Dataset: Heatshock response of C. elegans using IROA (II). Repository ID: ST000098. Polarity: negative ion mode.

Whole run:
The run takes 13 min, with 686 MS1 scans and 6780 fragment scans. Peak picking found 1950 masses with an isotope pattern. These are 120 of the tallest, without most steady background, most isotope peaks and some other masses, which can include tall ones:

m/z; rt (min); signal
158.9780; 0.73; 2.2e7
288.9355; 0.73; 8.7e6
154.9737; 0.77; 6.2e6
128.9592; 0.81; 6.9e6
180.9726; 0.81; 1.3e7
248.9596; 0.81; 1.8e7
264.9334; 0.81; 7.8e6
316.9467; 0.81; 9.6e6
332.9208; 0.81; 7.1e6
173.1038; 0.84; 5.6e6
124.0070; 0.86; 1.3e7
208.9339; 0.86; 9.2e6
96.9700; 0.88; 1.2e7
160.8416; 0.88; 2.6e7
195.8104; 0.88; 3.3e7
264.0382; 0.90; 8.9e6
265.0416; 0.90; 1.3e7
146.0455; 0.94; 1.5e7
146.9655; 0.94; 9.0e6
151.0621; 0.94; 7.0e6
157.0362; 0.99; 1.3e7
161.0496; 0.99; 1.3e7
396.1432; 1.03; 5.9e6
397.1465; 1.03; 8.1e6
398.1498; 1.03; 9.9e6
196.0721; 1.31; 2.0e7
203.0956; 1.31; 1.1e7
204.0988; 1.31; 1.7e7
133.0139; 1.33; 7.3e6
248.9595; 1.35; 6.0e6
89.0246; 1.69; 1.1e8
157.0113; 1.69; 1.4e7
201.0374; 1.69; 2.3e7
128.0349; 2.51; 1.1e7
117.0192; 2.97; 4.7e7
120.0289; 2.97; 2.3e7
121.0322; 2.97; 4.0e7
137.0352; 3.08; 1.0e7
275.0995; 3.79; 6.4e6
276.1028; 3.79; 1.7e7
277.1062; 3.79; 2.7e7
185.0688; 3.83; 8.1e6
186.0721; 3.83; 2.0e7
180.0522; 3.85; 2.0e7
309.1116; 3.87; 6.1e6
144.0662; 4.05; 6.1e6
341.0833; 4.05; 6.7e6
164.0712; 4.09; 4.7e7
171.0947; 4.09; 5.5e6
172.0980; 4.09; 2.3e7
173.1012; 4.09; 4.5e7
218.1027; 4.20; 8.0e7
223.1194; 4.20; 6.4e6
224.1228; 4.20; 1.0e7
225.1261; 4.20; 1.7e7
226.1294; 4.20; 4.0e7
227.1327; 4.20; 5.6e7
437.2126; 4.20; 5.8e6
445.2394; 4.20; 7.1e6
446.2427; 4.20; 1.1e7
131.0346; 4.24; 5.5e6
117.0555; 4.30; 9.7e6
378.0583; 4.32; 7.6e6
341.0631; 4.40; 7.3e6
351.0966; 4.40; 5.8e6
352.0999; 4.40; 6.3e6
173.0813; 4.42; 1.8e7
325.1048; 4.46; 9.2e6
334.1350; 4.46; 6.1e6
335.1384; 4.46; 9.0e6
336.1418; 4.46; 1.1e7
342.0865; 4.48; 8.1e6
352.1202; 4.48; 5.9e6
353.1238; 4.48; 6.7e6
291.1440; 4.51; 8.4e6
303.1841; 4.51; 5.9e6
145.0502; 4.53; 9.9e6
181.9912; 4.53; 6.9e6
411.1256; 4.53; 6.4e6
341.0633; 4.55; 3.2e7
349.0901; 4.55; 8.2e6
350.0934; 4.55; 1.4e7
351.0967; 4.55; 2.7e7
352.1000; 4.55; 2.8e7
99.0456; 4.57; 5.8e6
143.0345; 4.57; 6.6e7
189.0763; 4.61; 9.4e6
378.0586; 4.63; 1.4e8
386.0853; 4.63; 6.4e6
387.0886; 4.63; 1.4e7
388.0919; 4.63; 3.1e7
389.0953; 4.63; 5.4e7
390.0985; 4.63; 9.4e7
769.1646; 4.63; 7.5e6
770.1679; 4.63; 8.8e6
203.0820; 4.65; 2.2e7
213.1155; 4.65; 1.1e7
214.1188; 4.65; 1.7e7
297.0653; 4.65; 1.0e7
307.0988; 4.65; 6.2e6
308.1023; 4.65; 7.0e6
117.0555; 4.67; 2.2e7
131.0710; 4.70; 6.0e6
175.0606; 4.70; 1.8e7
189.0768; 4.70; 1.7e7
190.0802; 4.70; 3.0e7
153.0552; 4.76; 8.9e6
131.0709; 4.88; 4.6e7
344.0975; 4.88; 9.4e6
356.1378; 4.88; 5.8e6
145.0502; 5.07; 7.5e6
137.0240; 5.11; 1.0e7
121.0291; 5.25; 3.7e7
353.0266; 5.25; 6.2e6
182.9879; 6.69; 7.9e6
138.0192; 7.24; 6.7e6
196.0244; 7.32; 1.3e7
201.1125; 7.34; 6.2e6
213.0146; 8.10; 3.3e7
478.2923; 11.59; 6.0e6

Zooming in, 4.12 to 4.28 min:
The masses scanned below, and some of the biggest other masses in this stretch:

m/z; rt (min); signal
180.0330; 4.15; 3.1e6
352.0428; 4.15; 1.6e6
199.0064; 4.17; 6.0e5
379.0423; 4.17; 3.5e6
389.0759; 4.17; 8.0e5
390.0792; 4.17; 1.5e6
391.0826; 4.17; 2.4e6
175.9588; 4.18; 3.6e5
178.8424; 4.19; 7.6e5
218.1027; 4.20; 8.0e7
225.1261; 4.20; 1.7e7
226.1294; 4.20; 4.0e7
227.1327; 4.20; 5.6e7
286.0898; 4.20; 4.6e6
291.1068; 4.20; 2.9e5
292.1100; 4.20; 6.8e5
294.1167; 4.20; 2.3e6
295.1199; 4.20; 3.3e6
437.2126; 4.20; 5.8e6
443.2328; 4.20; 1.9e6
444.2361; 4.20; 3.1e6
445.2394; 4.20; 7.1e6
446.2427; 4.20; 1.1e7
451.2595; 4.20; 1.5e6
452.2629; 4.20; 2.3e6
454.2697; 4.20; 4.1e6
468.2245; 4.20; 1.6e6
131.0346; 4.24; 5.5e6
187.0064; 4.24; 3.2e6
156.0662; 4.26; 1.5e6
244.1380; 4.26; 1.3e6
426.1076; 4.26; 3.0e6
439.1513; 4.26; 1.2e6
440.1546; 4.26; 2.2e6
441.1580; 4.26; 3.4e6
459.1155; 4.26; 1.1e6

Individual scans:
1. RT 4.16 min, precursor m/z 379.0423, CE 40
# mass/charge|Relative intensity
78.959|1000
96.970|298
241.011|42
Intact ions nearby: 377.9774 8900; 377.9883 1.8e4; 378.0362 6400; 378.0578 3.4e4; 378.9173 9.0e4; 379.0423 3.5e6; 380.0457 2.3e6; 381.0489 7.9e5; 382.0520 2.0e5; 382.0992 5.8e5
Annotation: Unknown.

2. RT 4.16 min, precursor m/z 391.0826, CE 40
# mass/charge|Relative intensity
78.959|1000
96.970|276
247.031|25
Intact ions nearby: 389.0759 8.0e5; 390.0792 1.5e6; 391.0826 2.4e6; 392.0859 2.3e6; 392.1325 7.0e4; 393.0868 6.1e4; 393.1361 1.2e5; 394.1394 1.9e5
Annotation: Likely inorganic or metal-containing ion. Confidence 0.80.

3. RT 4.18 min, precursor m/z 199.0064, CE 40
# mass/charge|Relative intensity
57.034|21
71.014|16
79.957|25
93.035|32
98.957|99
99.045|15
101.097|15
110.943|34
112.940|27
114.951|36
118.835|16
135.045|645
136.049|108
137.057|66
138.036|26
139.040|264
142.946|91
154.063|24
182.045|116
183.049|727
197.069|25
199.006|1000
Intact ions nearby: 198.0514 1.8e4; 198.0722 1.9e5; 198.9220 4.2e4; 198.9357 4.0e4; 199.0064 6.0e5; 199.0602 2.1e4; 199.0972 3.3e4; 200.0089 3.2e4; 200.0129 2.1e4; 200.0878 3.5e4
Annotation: Likely formula C8H8O4S ([M-H]-, ion C8H7O4S-).

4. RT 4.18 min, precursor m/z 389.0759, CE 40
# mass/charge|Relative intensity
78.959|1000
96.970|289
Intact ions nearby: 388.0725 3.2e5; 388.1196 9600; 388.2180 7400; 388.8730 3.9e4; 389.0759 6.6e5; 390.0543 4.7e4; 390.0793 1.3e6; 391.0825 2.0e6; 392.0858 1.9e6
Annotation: Likely inorganic or metal-containing ion. Confidence 0.80.

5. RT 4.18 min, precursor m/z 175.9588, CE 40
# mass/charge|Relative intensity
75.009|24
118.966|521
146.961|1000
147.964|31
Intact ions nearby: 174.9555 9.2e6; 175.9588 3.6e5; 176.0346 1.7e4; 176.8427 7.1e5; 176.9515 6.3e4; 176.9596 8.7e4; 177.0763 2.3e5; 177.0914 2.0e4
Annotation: Likely inorganic or metal-containing ion. Confidence 0.80.

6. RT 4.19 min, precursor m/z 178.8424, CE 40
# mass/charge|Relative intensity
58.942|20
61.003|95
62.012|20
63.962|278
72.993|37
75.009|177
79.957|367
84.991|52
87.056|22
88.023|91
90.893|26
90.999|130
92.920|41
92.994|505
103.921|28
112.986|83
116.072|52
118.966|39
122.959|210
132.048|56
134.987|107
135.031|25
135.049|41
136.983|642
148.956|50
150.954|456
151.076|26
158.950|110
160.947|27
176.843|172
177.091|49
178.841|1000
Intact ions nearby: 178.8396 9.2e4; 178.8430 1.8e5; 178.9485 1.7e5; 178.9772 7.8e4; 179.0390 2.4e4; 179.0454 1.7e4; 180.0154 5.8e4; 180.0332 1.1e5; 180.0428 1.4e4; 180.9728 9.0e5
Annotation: Likely inorganic or metal-containing ion. Confidence 0.80. The spectrum may be mixed.

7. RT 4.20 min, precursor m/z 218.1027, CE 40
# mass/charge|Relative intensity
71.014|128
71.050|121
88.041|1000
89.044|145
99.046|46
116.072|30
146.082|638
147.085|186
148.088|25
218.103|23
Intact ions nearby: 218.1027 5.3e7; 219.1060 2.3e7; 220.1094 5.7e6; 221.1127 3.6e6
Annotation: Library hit: pantothenic acid; C9H17NO5; [M-H]-; CC(C)(CO)C(O)C(=O)NCCC(=O)O.
Annotated peaks: 218.103 C9H16NO5- (precursor); 146.082 C6H12NO3- (loss of C3H4O2); 116.072 C5H10NO2-; 99.046 C5H7O2-; 88.041 C3H6NO2-; 71.050 C4H7O-; 71.014 C3H3O2-

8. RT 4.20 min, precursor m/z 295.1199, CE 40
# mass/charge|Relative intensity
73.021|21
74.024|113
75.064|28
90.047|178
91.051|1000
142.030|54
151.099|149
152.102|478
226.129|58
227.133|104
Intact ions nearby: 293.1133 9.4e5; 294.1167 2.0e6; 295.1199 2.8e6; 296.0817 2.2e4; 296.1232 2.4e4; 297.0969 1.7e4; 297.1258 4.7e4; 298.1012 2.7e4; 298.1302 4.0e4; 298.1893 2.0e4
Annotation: Best ion formula, uncertain: C14H17N2O5-. What was isolated is the M+2 isotope of that ion. Confidence 0.51.

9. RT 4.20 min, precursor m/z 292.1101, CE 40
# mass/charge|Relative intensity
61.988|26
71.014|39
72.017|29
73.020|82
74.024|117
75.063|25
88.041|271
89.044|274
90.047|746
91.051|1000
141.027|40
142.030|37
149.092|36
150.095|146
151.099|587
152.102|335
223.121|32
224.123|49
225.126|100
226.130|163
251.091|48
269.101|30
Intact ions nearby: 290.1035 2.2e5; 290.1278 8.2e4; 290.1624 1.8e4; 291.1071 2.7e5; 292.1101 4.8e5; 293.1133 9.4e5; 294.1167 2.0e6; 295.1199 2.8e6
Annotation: Not annotated.

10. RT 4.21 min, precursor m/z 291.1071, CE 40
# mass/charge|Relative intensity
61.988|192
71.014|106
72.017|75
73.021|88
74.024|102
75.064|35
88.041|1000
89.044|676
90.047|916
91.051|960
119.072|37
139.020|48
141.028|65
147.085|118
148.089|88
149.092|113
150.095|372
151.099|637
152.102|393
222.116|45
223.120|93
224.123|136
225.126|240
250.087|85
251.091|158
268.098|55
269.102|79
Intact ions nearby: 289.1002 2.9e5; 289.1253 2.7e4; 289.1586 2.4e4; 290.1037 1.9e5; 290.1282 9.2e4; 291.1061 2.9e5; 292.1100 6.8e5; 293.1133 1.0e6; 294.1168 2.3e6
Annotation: Unassigned.

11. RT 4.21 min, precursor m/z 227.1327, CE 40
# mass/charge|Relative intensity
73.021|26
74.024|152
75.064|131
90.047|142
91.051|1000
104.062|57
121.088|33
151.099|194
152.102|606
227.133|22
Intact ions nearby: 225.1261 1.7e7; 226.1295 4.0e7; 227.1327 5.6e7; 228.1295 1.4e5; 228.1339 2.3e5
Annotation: Precursor loses C2H5NO2 to 152.102.

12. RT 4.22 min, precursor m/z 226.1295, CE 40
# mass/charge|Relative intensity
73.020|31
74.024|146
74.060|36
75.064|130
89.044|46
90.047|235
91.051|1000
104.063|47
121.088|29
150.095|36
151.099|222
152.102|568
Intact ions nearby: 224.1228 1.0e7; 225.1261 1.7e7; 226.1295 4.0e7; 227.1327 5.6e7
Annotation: Precursor loses C2H5NO2 to 151.099.

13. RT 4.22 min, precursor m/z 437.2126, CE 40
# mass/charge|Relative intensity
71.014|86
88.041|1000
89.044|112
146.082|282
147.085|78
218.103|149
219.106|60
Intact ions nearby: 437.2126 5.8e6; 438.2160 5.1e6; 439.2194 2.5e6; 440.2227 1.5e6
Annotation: Appears at about the same time as scan 7, and the two masses fit one molecule, C9H17NO5, as [M-H]- there and [2M-H]- here. C9H17NO5, [2M-H]-: pantothenic acid or an isomer (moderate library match). CC(C)(CO)C(O)C(=O)NCCC(=O)O.
Annotated peaks: 218.103 C9H16NO5-; 146.082 C6H12NO3-; 88.041 C3H6NO2-; 71.014 C3H3O2-

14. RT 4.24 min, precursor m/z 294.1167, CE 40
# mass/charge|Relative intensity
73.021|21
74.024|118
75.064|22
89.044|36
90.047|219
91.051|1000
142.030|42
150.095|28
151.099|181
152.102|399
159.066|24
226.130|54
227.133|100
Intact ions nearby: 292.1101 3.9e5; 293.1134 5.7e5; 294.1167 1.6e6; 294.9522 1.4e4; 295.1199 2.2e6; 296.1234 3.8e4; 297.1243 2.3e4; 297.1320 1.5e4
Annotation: Likely formula C14H18N2O5 ([M-H]-, ion C14H17N2O5-). What was isolated is the M+1 isotope of that ion. Confidence 0.74.

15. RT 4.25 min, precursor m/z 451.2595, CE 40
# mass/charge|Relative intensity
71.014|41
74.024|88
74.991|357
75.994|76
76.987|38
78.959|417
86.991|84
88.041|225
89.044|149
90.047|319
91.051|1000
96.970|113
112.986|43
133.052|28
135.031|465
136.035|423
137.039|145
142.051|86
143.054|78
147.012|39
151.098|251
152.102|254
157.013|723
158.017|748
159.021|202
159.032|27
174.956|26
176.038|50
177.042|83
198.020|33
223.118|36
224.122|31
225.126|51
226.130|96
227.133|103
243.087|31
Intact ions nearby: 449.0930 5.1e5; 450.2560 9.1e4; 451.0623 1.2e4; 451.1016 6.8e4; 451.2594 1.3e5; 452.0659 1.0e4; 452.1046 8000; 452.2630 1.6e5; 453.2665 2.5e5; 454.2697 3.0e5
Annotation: Unassigned.

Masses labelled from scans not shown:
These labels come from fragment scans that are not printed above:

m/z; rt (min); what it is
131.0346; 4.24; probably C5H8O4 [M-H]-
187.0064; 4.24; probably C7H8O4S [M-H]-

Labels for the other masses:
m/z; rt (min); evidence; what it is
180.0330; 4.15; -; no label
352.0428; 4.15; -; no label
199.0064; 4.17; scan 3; probably C8H8O4S [M-H]-
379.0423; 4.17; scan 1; no label
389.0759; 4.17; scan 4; probably an inorganic or metal-containing ion
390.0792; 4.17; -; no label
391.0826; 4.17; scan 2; probably an inorganic or metal-containing ion
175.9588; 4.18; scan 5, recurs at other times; probably an inorganic or metal-containing ion (perhaps background, or a peak's tail)
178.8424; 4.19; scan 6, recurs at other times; probably an inorganic or metal-containing ion (perhaps background, or a peak's tail)
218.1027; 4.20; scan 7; putatively pantothenic acid, C9H17NO5 [M-H]-
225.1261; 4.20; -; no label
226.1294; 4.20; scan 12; no label
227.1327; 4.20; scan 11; no label
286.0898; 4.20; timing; probably [M-H+HCOONa]- of the molecule that gives 218.1027 (putatively pantothenic acid)
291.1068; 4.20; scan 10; no label
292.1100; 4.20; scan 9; no label
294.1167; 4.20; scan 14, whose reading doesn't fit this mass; no label
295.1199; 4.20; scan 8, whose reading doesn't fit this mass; no label
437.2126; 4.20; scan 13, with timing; probably [2M-H]- of the molecule that gives 218.1027 (putatively pantothenic acid)
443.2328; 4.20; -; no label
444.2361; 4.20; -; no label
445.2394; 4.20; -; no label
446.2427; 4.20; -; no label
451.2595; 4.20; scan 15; no label
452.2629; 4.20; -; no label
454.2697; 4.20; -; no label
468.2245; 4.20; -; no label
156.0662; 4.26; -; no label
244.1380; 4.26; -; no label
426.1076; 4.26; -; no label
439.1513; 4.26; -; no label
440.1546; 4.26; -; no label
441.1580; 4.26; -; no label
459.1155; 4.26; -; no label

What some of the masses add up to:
- At 4.20 min, 3 masses probably come from one molecule, putatively pantothenic acid (C9H17NO5): 218.1027 [M-H]-, 286.0898 [M-H+HCOONa]- and 437.2126 [2M-H]-.